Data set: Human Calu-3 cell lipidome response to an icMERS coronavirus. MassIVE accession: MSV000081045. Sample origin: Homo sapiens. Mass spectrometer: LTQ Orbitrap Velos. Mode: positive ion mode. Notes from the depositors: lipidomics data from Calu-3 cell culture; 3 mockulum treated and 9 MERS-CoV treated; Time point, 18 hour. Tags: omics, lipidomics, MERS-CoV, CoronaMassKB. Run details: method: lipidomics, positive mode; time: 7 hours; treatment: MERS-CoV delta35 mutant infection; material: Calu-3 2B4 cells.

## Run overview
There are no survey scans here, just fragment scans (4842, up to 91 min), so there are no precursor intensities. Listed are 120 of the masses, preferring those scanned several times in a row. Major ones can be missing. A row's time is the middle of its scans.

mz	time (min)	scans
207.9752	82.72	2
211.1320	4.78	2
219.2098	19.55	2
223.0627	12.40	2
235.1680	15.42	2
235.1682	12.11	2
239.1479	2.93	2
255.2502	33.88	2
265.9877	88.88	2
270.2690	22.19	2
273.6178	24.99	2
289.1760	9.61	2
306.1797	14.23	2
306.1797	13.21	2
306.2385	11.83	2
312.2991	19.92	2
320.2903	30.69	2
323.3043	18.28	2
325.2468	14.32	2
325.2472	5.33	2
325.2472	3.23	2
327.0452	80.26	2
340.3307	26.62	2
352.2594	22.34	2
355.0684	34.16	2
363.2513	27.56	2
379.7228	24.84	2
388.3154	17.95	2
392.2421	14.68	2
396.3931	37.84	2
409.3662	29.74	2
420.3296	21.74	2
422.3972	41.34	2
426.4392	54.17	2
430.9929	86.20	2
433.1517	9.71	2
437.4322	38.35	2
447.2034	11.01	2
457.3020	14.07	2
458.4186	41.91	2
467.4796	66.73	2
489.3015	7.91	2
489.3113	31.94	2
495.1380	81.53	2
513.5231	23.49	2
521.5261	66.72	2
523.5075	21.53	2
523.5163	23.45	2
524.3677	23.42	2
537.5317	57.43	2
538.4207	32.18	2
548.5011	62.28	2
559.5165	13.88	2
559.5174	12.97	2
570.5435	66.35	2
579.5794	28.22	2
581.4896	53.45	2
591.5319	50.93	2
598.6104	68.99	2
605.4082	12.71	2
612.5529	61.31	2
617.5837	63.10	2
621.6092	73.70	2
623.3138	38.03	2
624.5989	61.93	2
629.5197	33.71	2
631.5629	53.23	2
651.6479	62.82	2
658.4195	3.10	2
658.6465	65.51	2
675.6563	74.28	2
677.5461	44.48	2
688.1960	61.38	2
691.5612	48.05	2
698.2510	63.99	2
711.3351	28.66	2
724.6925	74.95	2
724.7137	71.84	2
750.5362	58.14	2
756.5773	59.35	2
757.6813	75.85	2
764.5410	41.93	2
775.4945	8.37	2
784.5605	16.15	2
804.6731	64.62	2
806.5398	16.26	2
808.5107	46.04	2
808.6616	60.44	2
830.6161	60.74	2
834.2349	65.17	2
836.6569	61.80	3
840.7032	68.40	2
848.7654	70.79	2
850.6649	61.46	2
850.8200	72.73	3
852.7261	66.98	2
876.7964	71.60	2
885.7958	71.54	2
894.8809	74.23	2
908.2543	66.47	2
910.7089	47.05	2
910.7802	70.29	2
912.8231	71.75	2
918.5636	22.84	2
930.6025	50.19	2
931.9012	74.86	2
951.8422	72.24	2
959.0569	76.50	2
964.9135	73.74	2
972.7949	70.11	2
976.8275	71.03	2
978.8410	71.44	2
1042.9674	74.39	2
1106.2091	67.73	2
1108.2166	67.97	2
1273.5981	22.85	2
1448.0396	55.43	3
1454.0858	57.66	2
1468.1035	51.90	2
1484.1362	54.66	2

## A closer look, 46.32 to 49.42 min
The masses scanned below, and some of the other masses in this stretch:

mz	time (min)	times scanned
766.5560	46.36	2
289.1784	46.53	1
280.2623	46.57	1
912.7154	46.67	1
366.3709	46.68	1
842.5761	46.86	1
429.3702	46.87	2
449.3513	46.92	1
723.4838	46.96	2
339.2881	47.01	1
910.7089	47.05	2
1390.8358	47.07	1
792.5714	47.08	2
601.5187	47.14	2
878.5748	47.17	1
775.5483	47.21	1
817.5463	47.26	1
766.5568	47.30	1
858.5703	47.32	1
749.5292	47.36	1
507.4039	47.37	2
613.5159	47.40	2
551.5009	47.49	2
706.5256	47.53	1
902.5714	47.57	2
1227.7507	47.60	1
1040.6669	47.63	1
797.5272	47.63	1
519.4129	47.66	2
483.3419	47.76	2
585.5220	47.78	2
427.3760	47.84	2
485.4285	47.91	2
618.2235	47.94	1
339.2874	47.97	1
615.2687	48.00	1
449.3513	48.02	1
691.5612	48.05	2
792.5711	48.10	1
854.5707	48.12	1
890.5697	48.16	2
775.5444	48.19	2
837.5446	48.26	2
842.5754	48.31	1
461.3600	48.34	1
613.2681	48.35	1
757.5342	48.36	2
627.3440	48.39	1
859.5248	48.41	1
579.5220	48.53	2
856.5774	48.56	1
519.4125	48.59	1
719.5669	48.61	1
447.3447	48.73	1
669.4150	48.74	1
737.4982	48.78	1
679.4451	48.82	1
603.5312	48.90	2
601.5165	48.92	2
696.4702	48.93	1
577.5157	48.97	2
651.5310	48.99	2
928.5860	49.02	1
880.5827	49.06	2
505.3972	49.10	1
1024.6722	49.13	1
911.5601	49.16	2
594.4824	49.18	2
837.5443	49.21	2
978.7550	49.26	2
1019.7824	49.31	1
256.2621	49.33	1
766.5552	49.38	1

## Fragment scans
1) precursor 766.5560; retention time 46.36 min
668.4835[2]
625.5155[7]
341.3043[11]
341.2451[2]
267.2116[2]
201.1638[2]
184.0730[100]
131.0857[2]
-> Tentative composition C40H81NO10P+. A better scan would help confirm this.
Fragment ions:
  184.0730 C5H15NO4P+
  341.3043 C21H41O3+
  625.5155 C34H74O7P+ (C6H7NO3 lost)

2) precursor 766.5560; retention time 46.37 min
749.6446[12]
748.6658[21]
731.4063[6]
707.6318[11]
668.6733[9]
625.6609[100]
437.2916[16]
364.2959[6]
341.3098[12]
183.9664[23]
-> Tentative composition C40H81NO10P+. Much of the strong signal is not assigned to this ion.

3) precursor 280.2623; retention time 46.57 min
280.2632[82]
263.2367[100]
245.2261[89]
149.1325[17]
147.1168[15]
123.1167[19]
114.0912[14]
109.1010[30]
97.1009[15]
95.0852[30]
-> Likely formula C18H33NO ([M+H]+, ion C18H34NO+). Class: Fatty Acyls.
Fragment ions:
  95.0852 C7H11+ (C11H23NO lost)
  97.1009 C7H13+ (C11H21NO lost)
  109.1010 C8H13+ (C10H21NO lost)
  114.0912 C6H12NO+ (C12H22 lost)
  123.1167 C9H15+ (C9H19NO lost)
  147.1168 C11H15+
  149.1325 C11H17+ (C7H17NO lost)
  245.2261 C18H29+ (H2O + NH3 lost)
  263.2367 C18H31O+ (NH3 lost)
  280.2632 precursor

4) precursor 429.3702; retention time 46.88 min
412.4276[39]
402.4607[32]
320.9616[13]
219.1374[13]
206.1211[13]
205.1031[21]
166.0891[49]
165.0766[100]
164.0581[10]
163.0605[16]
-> Composition C29H49O2+; not identified further. A better scan would help confirm this. Much of the strong signal is not assigned to this ion.

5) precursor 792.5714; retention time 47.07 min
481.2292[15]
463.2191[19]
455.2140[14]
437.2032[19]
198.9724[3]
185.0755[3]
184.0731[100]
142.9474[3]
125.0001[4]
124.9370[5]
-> Likely formula C42H82NO10P ([M+H]+, ion C42H83NO10P+). Class: Glycerophospholipids.
Fragment ions:
  184.0731 C5H15NO4P+

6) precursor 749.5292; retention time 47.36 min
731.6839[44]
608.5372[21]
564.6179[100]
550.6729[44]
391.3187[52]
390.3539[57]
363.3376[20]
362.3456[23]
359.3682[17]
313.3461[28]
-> Tentative composition C40H78O10P+. A better scan would help confirm this. Much of the strong signal is not assigned to this ion.

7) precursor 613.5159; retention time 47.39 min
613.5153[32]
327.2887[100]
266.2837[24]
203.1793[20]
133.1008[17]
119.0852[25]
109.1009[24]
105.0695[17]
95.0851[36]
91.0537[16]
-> Tentative composition C40H69O4+.
Fragment ions:
  91.0537 C7H7+
  95.0851 C7H11+
  105.0695 C8H9+
  109.1009 C8H13+
  119.0852 C9H11+
  133.1008 C10H13+
  203.1793 C15H23+
  327.2887 C20H39O3+
  613.5153 precursor

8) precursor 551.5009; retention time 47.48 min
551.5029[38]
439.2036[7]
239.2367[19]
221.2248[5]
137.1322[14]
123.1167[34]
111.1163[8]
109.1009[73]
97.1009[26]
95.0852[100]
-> Composition C35H67O4+; not identified further. Class: Glycerolipids.
Fragment ions:
  95.0852 C7H11+
  97.1009 C7H13+
  109.1009 C8H13+
  111.1163 C8H15+
  123.1167 C9H15+
  137.1322 C10H17+
  239.2367 C16H31O+
  551.5029 precursor

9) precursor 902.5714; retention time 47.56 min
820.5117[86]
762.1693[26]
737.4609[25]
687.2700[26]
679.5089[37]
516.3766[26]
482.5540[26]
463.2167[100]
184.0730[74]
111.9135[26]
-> Tentative composition C47H85NO13P+.

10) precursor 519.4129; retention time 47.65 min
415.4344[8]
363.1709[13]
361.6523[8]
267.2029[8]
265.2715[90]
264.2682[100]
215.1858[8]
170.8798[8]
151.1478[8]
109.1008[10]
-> Tentative composition C31H55N2O4+. A better scan would help confirm this.

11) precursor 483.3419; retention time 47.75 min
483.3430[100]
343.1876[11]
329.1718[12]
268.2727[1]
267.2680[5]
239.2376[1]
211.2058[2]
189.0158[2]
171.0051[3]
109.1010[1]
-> Likely formula C29H48O4 ([M+Na]+, ion C29H48NaO4+). Class: Benzene and substituted derivatives.
Fragment ions:
  109.1010 C8H13+
  189.0158 C8H6NaO4+
  211.2058 C14H27O+
  239.2376 C16H31O+
  267.2680 C18H35O+
  329.1718 C18H26NaO4+ (C11H22 lost)
  343.1876 C19H28NaO4+ (C10H20 lost)
  483.3430 precursor
Chance of each structure for C29H48O4 [M+Na]+:
  1-O-decyl 2-O-undecyl benzene-1,2-dicarboxylate, CCCCCCCCCCCOC(=O)c1ccccc1C(=O)OCCCCCCCCCC, p=0.27
  1-O-decyl 2-O-(9-methyldecyl) benzene-1,2-dicarboxylate, CCCCCCCCCCOC(=O)c1ccccc1C(=O)OCCCCCCCCC(C)C, p=0.10
  CC(C)CCCCCCCCOC(=O)c1ccccc1C(=O)OCCCCCCCC(C)C, p=0.07
  2-O-(8-methylnonyl) 1-O-undecyl benzene-1,2-dicarboxylate, CCCCCCCCCCCOC(=O)c1ccccc1C(=O)OCCCCCCCC(C)C, p=0.05
  other, p=0.51

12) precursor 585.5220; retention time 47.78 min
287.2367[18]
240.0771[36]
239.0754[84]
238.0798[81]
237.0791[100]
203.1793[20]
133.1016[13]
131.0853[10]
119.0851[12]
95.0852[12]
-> Tentative composition C39H69O3+. A better scan would help confirm this.

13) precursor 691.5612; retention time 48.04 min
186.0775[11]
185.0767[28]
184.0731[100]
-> Likely inorganic or metal-containing ion. A better scan would help confirm this.

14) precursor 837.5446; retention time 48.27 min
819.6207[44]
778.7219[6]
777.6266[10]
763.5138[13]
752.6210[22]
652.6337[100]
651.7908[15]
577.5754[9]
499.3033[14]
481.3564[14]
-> Tentative composition C43H82O13P+. Another ion of the same compound would help confirm this. Much of the strong signal is not assigned to this ion.

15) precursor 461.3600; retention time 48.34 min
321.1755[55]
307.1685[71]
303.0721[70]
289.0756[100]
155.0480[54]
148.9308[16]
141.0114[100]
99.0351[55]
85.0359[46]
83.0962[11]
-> Composition C29H49O4+; not identified further. A better scan would help confirm this. Much of the strong signal is not assigned to this ion.

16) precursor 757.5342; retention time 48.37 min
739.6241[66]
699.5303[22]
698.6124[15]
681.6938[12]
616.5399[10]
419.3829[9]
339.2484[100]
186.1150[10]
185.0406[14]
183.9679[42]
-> Tentative composition C42H78O9P+. A better scan would help confirm this. Much of the strong signal is not assigned to this ion.

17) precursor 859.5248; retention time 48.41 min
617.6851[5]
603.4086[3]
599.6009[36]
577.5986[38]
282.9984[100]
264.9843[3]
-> Tentative composition C43H81NaO13P+. A better scan would help confirm this.

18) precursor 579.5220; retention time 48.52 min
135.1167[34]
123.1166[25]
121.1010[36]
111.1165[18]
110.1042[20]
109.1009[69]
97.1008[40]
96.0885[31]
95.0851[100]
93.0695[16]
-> Low-mass fragments fit 135.1167 C10H15+, 123.1166 C9H15+, 121.1010 C9H13+, 111.1165 C8H15+, 109.1009 C8H13+, 97.1008 C7H13+, 95.0851 C7H11+, 93.0695 C7H9+. Candidate ion formulas, none certain: C39H67N2O+, score 0.20. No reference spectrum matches.

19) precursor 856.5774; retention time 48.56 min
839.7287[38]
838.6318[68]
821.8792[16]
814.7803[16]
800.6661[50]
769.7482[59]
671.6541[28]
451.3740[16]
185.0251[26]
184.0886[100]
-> Tentative composition C43H85NO13P+. The selected precursor is its M+2 isotope peak.

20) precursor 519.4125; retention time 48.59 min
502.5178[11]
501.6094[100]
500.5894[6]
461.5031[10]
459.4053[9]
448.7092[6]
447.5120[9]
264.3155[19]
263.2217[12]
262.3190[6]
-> Tentative composition C31H55N2O4+. A better scan would help confirm this.

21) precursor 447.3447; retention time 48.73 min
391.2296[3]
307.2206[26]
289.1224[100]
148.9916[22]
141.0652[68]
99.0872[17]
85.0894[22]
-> Tentative composition C28H47O4+. A better scan would help confirm this. Much of the strong signal is not assigned to this ion.

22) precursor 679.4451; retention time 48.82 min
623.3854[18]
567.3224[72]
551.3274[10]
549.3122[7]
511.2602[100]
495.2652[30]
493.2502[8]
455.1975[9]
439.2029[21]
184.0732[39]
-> Losses from the precursor: C4H8 to 623.3854. Candidate ion formulas, none certain: C44H59N2O4+, score 0.12. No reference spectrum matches.

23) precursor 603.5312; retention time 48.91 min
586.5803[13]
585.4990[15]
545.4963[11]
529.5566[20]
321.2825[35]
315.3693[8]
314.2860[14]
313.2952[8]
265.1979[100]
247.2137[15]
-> Tentative composition C39H71O4+.

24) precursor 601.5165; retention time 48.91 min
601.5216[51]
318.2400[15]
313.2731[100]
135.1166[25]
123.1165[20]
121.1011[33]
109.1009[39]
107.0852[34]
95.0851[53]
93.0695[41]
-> Tentative composition C39H69O4+.
Fragment ions:
  93.0695 C7H9+
  95.0851 C7H11+
  107.0852 C8H11+
  109.1009 C8H13+
  121.1011 C9H13+
  123.1165 C9H15+
  135.1166 C10H15+
  313.2731 C19H37O3+
  601.5216 precursor

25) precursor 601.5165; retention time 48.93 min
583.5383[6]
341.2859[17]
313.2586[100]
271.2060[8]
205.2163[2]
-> Tentative composition C39H69O4+. Much of the strong signal is not assigned to this ion.

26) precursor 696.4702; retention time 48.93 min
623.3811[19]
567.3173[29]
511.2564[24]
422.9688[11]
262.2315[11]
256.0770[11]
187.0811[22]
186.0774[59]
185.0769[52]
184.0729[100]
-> Tentative composition C42H67NO5P+. A better scan would help confirm this.

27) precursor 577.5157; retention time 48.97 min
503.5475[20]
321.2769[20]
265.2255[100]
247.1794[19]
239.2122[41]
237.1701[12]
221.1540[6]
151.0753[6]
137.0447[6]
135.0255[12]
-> Composition C37H69O4+; not identified further. A better scan would help confirm this.

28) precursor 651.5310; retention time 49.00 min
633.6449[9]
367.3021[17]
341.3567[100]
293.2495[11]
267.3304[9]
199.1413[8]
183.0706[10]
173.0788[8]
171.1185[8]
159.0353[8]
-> Composition C43H71O4+; not identified further. A better scan would help confirm this. Much of the strong signal is not assigned to this ion.

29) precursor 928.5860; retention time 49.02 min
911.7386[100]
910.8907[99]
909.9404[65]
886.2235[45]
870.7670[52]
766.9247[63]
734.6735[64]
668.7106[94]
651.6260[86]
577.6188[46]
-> Tentative composition C49H87NO13P+. Much of the strong signal is not assigned to this ion.

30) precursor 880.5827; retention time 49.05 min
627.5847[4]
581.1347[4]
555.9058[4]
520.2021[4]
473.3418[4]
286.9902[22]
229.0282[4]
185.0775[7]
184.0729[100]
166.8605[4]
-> Tentative composition C45H87NO13P+. Another ion of the same compound would help confirm this.
Fragment ions:
  184.0729 C5H15NO4P+
  627.5847 C39H80O3P+

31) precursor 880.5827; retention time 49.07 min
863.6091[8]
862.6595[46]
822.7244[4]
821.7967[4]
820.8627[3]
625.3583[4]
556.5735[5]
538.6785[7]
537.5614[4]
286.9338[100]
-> Tentative composition C45H87NO13P+. Another ion of the same compound would help confirm this. Much of the strong signal is not assigned to this ion.

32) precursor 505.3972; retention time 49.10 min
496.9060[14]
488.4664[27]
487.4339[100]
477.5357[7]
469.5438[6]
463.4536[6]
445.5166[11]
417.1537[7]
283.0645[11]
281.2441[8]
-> Likely siloxane background ion. A better scan would help confirm this.

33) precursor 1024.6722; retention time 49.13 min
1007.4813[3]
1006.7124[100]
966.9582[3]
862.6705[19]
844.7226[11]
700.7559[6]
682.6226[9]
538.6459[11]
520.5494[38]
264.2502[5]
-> Tentative composition C52H98NO18+. A better scan would help confirm this. Much of the strong signal is not assigned to this ion.

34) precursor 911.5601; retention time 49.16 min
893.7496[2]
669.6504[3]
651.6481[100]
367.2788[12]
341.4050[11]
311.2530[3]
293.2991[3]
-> Composition C49H84O13P+; not identified further. A better scan would help confirm this.

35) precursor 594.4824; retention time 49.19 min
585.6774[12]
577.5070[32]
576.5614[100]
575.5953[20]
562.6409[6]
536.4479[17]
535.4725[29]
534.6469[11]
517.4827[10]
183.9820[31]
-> Composition C32H69NO6P+; not identified further. A better scan would help confirm this.

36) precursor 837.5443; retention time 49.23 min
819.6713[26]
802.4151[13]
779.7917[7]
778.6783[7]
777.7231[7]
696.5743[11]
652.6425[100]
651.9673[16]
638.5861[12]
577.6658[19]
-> Tentative composition C43H82O13P+. Another ion of the same compound would help confirm this. Much of the strong signal is not assigned to this ion.

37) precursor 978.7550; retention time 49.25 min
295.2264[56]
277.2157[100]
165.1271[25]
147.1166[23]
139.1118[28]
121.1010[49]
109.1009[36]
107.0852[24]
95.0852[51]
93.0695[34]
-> Likely formula C57H100O11 ([M+NH4]+, ion C57H104NO11+). Class: Glycerolipids.
Fragment ions:
  93.0695 C7H9+
  95.0852 C7H11+
  107.0852 C8H11+
  109.1009 C8H13+
  121.1010 C9H13+
  139.1118 C9H15O+
  147.1166 C11H15+
  165.1271 C11H17O+
  277.2157 C18H29O2+
  295.2264 C18H31O3+

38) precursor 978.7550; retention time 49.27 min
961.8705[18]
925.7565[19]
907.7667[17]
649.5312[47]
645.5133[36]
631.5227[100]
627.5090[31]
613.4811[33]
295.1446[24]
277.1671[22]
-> Tentative composition C57H104NO11+. A better scan would help confirm this.

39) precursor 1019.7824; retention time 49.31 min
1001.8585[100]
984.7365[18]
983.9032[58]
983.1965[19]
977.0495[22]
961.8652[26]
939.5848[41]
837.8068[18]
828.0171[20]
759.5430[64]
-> Tentative composition C59H107N2O11+. Another ion of the same compound would help confirm this. Much of the strong signal is not assigned to this ion.

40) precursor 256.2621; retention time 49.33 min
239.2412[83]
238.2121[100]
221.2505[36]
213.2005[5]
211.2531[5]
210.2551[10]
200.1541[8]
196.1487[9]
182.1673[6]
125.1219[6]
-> Tentative composition C16H34NO+. Much of the strong signal is not assigned to this ion.

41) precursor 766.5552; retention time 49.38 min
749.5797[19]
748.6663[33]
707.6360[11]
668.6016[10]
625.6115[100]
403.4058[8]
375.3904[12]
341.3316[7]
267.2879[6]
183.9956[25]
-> Tentative composition C40H81NO10P+. Much of the strong signal is not assigned to this ion.

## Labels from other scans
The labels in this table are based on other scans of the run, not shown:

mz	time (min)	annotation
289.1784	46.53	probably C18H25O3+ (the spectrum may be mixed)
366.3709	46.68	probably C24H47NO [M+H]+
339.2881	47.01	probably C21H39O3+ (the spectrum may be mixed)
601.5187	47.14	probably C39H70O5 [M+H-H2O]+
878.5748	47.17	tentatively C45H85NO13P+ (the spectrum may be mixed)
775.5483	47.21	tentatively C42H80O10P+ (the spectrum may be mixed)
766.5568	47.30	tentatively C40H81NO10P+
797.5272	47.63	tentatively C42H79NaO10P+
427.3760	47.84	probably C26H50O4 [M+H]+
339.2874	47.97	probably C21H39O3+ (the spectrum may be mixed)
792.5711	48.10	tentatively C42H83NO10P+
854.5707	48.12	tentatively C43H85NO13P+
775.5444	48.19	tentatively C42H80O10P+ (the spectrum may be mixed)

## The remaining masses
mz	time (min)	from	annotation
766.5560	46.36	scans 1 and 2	tentatively C40H81NO10P+
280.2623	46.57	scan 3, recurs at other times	probably C18H33NO [M+H]+ (perhaps background, or a peak's tail)
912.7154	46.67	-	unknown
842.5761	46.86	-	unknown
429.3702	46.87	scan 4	probably C29H49O2+ (the spectrum may be mixed)
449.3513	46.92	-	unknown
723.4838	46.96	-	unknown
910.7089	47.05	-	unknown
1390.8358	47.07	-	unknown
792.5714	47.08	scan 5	probably C42H82NO10P [M+H]+
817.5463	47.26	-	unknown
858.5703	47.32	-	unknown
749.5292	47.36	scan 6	tentatively C40H78O10P+ (the spectrum may be mixed)
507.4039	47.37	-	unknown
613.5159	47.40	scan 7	tentatively C40H69O4+
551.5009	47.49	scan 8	C35H67O4+
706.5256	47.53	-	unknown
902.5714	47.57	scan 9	tentatively C47H85NO13P+
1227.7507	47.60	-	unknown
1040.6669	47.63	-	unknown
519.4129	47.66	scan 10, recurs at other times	tentatively C31H55N2O4+ (perhaps background, or a peak's tail)
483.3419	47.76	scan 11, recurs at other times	probably C29H48O4 [M+Na]+ (perhaps background, or a peak's tail)
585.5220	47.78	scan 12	tentatively C39H69O3+
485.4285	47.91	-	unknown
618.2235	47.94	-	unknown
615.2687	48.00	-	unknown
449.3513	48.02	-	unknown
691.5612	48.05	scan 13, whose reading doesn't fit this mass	unknown
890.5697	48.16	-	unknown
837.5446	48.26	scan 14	tentatively C43H82O13P+ (the spectrum may be mixed)
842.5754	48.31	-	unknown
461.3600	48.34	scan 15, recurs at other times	probably C29H49O4+ (the spectrum may be mixed) (perhaps background, or a peak's tail)
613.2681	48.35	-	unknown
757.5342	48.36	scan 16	tentatively C42H78O9P+ (the spectrum may be mixed)
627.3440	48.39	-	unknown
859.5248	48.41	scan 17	tentatively C43H81NaO13P+
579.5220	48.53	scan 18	unknown
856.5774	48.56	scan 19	perhaps an isotope peak of C43H85NO13P+
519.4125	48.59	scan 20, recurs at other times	tentatively C31H55N2O4+ (perhaps background, or a peak's tail)
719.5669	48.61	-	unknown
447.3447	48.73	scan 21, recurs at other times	tentatively C28H47O4+ (the spectrum may be mixed) (perhaps background, or a peak's tail)
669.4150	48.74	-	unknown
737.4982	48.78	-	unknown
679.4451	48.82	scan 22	unknown
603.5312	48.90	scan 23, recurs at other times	tentatively C39H71O4+ (perhaps background, or a peak's tail)
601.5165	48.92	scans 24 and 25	tentatively C39H69O4+
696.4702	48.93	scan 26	tentatively C42H67NO5P+
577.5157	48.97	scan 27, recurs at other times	probably C37H69O4+ (perhaps background, or a peak's tail)
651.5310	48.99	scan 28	probably C43H71O4+ (the spectrum may be mixed)
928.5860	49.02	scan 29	tentatively C49H87NO13P+ (the spectrum may be mixed)
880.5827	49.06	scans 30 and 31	tentatively C45H87NO13P+
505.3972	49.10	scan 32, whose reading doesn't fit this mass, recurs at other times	unknown (perhaps background, or a peak's tail)
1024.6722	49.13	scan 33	tentatively C52H98NO18+ (the spectrum may be mixed)
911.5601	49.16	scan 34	probably C49H84O13P+
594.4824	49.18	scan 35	probably C32H69NO6P+
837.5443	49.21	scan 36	tentatively C43H82O13P+ (the spectrum may be mixed)
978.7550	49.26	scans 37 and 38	probably C57H100O11 [M+NH4]+
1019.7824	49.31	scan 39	tentatively C59H107N2O11+ (the spectrum may be mixed)
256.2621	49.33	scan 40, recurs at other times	tentatively C16H34NO+ (the spectrum may be mixed) (perhaps background, or a peak's tail)
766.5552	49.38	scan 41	tentatively C40H81NO10P+ (the spectrum may be mixed)